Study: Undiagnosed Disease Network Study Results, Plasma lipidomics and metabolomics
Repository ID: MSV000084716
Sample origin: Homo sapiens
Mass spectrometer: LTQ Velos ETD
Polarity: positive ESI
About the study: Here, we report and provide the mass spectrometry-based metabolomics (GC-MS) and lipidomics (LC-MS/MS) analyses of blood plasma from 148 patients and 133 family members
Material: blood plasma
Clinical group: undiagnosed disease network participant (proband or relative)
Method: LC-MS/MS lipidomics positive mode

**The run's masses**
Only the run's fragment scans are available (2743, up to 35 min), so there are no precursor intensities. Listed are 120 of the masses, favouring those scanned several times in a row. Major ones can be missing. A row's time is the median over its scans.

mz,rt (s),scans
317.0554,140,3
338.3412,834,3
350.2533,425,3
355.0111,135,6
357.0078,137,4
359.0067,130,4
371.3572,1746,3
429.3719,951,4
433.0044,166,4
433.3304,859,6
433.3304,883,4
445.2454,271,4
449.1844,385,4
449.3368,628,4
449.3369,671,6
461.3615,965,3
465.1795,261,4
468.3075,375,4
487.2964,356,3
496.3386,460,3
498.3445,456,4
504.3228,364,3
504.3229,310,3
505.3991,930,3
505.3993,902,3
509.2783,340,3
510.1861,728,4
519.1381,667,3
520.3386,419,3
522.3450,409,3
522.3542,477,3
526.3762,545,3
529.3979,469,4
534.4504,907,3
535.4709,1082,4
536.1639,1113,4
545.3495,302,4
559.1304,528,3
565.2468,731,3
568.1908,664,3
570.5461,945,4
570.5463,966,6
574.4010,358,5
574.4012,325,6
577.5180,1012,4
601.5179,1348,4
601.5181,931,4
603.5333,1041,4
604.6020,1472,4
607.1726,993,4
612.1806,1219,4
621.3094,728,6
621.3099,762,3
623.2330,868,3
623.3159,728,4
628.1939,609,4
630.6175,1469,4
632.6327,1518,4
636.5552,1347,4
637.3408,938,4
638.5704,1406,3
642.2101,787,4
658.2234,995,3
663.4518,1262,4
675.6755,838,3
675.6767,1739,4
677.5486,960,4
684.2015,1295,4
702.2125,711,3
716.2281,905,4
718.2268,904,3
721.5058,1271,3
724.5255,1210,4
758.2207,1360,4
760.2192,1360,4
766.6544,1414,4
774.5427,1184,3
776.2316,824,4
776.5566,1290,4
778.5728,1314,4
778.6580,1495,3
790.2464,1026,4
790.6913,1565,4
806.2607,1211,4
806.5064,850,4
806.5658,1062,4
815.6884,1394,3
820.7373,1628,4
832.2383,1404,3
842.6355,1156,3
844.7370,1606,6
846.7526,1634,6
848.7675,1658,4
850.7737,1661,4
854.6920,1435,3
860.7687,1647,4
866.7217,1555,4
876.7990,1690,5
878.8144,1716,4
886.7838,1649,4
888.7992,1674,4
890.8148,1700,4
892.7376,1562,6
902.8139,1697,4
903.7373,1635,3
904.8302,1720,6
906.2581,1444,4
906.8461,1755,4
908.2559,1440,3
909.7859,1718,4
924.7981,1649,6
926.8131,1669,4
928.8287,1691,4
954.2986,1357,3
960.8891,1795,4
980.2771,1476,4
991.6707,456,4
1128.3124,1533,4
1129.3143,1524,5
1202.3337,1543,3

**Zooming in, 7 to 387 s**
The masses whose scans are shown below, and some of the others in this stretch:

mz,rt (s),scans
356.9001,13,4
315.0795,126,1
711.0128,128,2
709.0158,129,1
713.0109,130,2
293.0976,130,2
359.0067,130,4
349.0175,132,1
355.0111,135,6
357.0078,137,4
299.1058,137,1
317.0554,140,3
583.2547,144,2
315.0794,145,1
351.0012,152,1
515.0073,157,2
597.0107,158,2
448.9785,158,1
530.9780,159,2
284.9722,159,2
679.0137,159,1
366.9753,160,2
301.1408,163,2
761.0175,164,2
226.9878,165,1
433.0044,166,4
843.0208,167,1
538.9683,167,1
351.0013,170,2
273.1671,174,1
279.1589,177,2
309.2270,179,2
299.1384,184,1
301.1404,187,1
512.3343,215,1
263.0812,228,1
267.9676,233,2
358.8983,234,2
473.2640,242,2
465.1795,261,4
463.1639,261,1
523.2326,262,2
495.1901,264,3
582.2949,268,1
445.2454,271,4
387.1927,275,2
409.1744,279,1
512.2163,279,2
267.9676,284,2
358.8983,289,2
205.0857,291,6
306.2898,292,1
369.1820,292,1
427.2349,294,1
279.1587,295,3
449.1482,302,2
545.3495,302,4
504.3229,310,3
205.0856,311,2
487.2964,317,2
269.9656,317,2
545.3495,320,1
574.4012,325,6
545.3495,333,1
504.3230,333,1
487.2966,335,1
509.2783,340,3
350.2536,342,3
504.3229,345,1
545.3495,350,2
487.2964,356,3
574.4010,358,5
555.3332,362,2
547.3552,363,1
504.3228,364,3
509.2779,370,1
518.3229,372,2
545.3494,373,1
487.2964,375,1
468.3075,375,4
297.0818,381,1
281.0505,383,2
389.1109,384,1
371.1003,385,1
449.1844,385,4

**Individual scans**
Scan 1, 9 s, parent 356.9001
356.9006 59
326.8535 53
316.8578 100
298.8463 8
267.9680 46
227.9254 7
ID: Reads as inorganic or metal-containing ion. Estimated probability 0.80.

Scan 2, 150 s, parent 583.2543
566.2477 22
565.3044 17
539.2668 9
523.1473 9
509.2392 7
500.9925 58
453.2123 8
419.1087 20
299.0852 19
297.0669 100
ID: Ion C33H35N4O6+, likely [M+H]+ of C33H34N4O6; structure open. A better scan would help confirm this. Estimated probability 0.70.
Annotated peaks: 539.2668: C32H35N4O4+ (loss of CO2); 453.2123: C24H29N4O5+

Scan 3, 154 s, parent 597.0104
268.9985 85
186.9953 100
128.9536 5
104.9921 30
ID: Probably not a sample metabolite as such: salt cluster ion, C14H21O14Na8+. Estimated probability 0.94.

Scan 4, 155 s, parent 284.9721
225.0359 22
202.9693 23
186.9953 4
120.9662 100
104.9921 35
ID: Reads as inorganic or metal-containing ion. Estimated probability 0.80.

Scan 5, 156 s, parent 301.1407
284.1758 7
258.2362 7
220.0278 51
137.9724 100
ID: Ion formula probably C16H22NaO4+. A better scan would help confirm this. Much of the strong signal is not assigned to this ion.

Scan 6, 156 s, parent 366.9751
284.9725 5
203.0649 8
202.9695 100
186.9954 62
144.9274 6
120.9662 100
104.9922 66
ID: Probably not a sample metabolite as such: salt cluster ion, C6H12O10PNa4+. Estimated probability 0.93.

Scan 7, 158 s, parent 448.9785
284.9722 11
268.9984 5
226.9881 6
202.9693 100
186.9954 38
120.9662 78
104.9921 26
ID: Reads as inorganic or metal-containing ion. Estimated probability 0.80.

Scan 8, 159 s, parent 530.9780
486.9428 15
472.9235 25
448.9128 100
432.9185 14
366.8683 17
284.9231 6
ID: Reads as inorganic or metal-containing ion. A better scan would help confirm this. Estimated probability 0.78.

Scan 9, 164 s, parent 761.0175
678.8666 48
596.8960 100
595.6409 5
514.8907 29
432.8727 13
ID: Probably not a sample metabolite as such: salt cluster ion, C18H27O18Na10+. A better scan would help confirm this. Estimated probability 0.84.

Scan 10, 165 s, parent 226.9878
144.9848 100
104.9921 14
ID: Probably not a sample metabolite as such: salt cluster ion, C4H7O5Na4+. Estimated probability 0.97.

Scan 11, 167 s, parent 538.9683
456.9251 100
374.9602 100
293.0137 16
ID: Reads as inorganic or metal-containing ion. A better scan would help confirm this. Estimated probability 0.77.

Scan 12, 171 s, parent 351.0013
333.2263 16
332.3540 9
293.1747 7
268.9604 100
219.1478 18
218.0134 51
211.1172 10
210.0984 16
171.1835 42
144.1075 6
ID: Probably not a sample metabolite as such: salt cluster ion, C8H12O8Na5+. A better scan would help confirm this. Estimated probability 0.95.

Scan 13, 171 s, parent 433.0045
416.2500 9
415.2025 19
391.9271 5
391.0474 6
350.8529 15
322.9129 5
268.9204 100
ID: Probably not a sample metabolite as such: salt cluster ion, C10H15O10Na6+. A better scan would help confirm this. Estimated probability 0.85.

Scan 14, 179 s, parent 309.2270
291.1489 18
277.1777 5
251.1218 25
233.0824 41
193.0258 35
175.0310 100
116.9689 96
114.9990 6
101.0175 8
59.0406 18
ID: Ion formula probably C15H33O6+. A better scan would help confirm this. Much of the strong signal is not assigned to this ion.

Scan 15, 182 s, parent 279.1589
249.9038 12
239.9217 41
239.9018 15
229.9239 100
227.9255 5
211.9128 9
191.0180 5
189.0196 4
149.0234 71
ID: Ion formula probably C16H23O4+. Much of the strong signal is not assigned to this ion.

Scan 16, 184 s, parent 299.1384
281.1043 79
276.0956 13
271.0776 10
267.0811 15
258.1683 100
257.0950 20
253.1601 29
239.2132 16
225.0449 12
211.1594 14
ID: Ion formula probably C17H19N2O3+. A better scan would help confirm this. Much of the strong signal is not assigned to this ion.

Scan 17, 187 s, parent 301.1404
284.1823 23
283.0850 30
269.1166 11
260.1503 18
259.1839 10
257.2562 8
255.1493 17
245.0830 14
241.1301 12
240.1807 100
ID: Composition C16H22NaO4+; not identified further. This ion alone may not settle the call. Much of the strong signal is not assigned to this ion.

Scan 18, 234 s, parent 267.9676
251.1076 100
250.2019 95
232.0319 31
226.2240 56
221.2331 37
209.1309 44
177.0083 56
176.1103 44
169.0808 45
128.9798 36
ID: Reads as inorganic or metal-containing ion. A better scan would help confirm this. Estimated probability 0.78.

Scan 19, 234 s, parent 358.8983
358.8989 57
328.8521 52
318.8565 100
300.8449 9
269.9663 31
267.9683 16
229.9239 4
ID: Reads as inorganic or metal-containing ion. Estimated probability 0.80.

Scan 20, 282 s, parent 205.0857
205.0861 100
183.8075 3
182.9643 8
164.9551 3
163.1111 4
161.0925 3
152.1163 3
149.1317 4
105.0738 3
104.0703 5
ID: Ion formula probably C12H13O3+. A better scan would help confirm this.

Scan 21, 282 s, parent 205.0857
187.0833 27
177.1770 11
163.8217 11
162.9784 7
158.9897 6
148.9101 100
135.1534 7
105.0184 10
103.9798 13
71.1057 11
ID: Ion formula probably C12H13O3+. A better scan would help confirm this. Much of the strong signal is not assigned to this ion.

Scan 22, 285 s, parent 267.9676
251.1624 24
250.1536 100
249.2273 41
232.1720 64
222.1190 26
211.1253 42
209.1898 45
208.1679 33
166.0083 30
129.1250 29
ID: Reads as inorganic or metal-containing ion. A better scan would help confirm this. Estimated probability 0.78.

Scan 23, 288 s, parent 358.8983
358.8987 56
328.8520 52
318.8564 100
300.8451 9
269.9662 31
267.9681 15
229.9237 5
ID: Reads as inorganic or metal-containing ion. Estimated probability 0.80.

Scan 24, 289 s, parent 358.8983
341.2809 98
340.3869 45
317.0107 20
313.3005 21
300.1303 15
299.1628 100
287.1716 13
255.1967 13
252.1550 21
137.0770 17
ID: Reads as inorganic or metal-containing ion. A better scan would help confirm this. Estimated probability 0.78.

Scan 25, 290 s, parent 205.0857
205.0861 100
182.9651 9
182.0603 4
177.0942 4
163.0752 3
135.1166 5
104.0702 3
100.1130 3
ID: Ion formula probably C12H13O3+. A better scan would help confirm this.

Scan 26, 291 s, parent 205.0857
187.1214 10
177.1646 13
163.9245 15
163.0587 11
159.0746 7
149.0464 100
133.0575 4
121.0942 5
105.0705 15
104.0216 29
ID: Reads as siloxane background ion. A better scan would help confirm this. Estimated probability 0.93.

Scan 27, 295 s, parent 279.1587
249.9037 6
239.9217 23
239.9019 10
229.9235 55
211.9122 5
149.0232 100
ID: Tentatively Dibutyl phthalate, CCCCOC(=O)c1ccccc1C(=O)OCCCC or a related isomer (C16H22O4, [M+H]+). Estimated probability 0.62.
Annotated peaks: 149.0232: C8H5O3+

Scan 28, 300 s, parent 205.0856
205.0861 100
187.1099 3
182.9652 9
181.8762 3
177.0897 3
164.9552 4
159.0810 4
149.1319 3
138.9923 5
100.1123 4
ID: Ion formula probably C12H13O3+.

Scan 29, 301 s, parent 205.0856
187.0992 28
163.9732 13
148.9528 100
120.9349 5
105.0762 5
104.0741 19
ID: Ion formula probably C12H13O3+. A better scan would help confirm this. Much of the strong signal is not assigned to this ion.

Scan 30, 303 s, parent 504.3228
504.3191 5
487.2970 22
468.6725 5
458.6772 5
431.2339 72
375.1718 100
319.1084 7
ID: Ion formula probably C29H47NO4P+. Estimated probability 0.59.
Annotated peaks: 504.3191: C29H47NO4P+ (precursor); 487.2970: C29H44O4P+ (loss of NH3); 431.2339: C25H36O4P+ (loss of C4H11N); 375.1718: C21H28O4P+; 319.1084: C17H20O4P+
Possible structures for C29H43O4P [M+NH4]+ (probability): CC(C)(C)c1cc2c(c(C(C)(C)C)c1)OP(=O)(O)Oc1c(cc(C(C)(C)C)cc1C(C)(C)C)C2, p=47%; none of these, p=53%

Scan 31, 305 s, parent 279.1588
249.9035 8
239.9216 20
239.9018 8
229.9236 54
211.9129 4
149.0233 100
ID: Tentatively Dibutyl phthalate, CCCCOC(=O)c1ccccc1C(=O)OCCCC or a related isomer (C16H22O4, [M+H]+). Estimated probability 0.62.
Annotated peaks: 149.0233: C8H5O3+

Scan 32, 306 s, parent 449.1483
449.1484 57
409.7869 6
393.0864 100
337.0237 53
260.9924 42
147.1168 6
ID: Mass differences fit C4H8 to 393.0864. Fragments with one fitting formula: 147.1168 C11H15+. Formula candidates: C20H25N4O6S+ 0.35; C19H31O8P2+ 0.32.

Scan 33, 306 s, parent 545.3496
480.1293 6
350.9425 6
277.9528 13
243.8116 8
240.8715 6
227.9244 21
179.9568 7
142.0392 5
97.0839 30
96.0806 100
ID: Ion formula probably C31H50N2O4P+. This ion alone may not settle the call. Estimated probability 0.70.
Annotated peaks: 96.0806: C6H10N+

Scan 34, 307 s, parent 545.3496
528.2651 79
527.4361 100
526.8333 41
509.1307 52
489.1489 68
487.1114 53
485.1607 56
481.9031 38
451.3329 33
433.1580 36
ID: Ion formula probably C31H50N2O4P+. This ion alone may not settle the call. Much of the strong signal is not assigned to this ion.

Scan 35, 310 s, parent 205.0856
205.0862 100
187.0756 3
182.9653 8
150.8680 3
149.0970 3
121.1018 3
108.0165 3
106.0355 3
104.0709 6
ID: Ion formula probably C12H13O3+. A better scan would help confirm this.

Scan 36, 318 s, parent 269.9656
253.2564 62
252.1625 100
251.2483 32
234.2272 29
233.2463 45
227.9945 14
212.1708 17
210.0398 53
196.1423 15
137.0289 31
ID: Reads as inorganic or metal-containing ion. A better scan would help confirm this. Estimated probability 0.78.

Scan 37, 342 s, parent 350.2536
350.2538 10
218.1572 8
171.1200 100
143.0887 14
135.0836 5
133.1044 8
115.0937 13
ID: Formula candidates: C18H40NOS2+ 0.36.

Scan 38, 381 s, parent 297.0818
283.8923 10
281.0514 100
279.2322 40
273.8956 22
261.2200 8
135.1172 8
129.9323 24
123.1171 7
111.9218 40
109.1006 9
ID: Reads as siloxane background ion. A better scan would help confirm this. Estimated probability 0.93.

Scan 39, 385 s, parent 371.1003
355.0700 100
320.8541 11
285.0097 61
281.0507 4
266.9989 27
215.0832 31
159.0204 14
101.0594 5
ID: Reads as siloxane background ion. A better scan would help confirm this. Estimated probability 0.93.

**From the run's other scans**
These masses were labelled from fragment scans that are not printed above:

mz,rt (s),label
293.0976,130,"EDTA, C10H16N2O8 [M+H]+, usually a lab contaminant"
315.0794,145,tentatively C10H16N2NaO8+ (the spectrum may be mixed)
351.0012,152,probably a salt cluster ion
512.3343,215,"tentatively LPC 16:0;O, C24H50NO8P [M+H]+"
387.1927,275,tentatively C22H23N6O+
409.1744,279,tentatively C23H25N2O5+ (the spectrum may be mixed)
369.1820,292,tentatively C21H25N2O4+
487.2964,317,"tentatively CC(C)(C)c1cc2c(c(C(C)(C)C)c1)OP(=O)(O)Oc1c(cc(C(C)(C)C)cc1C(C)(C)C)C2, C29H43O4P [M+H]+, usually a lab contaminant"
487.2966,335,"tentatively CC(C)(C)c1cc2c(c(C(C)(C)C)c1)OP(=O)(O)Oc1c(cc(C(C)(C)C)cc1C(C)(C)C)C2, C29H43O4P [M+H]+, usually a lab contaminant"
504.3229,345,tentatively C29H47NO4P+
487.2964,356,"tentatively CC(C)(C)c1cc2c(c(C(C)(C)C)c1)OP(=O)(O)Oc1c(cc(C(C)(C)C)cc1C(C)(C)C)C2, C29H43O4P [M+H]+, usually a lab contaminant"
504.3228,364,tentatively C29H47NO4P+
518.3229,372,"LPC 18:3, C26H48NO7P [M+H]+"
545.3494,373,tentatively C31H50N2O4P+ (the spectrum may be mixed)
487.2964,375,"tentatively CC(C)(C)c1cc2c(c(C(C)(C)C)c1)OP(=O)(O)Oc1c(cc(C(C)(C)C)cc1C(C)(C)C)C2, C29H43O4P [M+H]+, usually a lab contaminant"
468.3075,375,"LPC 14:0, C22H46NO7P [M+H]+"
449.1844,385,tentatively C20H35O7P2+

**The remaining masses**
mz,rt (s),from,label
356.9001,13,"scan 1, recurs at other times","probably an inorganic or metal-containing ion (perhaps background, or a peak's tail)"
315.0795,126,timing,"probably [M+Na]+ of the molecule that gives 293.0976 (EDTA), usually a lab contaminant"
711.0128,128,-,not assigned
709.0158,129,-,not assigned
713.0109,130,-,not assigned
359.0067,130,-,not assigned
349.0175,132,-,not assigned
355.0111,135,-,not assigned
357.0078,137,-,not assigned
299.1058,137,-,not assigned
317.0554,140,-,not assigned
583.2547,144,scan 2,probably C33H34N4O6 [M+H]+
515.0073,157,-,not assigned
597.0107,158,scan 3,probably a salt cluster ion
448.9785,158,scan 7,probably an inorganic or metal-containing ion
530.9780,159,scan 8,probably an inorganic or metal-containing ion
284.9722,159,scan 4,probably an inorganic or metal-containing ion
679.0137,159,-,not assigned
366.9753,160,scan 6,probably a salt cluster ion
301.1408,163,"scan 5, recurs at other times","tentatively C16H22NaO4+ (the spectrum may be mixed) (perhaps background, or a peak's tail)"
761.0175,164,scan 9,probably a salt cluster ion
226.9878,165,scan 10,probably a salt cluster ion
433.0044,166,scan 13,probably a salt cluster ion
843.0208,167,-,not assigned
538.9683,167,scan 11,probably an inorganic or metal-containing ion
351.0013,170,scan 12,probably a salt cluster ion
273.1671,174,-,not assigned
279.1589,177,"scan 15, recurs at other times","tentatively C16H23O4+ (the spectrum may be mixed) (perhaps background, or a peak's tail)"
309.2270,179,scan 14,tentatively C15H33O6+ (the spectrum may be mixed)
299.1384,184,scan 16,tentatively C17H19N2O3+ (the spectrum may be mixed)
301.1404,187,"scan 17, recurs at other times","probably C16H22NaO4+ (the spectrum may be mixed) (perhaps background, or a peak's tail)"
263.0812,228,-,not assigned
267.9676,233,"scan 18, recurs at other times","probably an inorganic or metal-containing ion (perhaps background, or a peak's tail)"
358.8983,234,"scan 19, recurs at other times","probably an inorganic or metal-containing ion (perhaps background, or a peak's tail)"
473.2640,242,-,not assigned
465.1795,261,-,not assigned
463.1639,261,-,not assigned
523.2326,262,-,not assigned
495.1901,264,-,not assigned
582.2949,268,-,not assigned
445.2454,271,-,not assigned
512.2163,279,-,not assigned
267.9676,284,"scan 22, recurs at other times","probably an inorganic or metal-containing ion (perhaps background, or a peak's tail)"
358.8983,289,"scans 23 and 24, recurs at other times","probably an inorganic or metal-containing ion (perhaps background, or a peak's tail)"
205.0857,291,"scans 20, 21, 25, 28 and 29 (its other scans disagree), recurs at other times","tentatively C12H13O3+ (perhaps background, or a peak's tail)"
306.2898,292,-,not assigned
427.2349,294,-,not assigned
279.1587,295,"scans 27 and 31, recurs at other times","tentatively Dibutyl phthalate or an isomer, C16H22O4 [M+H]+, usually a lab contaminant (perhaps background, or a peak's tail)"
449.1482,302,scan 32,not assigned
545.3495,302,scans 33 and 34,tentatively C31H50N2O4P+
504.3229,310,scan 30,tentatively C29H47NO4P+
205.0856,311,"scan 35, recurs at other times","tentatively C12H13O3+ (perhaps background, or a peak's tail)"
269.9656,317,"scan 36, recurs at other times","probably an inorganic or metal-containing ion (perhaps background, or a peak's tail)"
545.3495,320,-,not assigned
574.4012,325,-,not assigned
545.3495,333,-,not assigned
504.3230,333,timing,"probably [M+NH4]+ of the molecule that gives 487.2966 (C29H43O4P), usually a lab contaminant"
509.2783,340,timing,"probably [M+Na]+ of the molecule that gives 487.2966 (C29H43O4P), usually a lab contaminant"
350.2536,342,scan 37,not assigned
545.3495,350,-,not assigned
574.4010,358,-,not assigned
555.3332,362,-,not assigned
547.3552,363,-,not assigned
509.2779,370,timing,"probably [M+Na]+ of the molecule that gives 487.2964 (C29H43O4P), usually a lab contaminant"
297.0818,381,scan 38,probably a siloxane background ion
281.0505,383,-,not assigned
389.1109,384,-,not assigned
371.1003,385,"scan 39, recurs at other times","probably a siloxane background ion (perhaps background, or a peak's tail)"

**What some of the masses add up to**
- At 130 s, 2 masses probably come from one molecule, EDTA (C10H16N2O8), usually a lab contaminant: 293.0976 [M+H]+ and 315.0795 [M+Na]+.
- At 335 s, 3 masses probably come from one molecule, tentatively CC(C)(C)c1cc2c(c(C(C)(C)C)c1)OP(=O)(O)Oc1c(cc(C(C)(C)C)cc1C(C)(C)C)C2 (C29H43O4P), usually a lab contaminant: 487.2966 [M+H]+, 509.2783 [M+Na]+ and 504.3230 [M+NH4]+.
- At 375 s, 2 masses probably come from one molecule, tentatively CC(C)(C)c1cc2c(c(C(C)(C)C)c1)OP(=O)(O)Oc1c(cc(C(C)(C)C)cc1C(C)(C)C)C2 (C29H43O4P), usually a lab contaminant: 487.2964 [M+H]+ and 509.2779 [M+Na]+.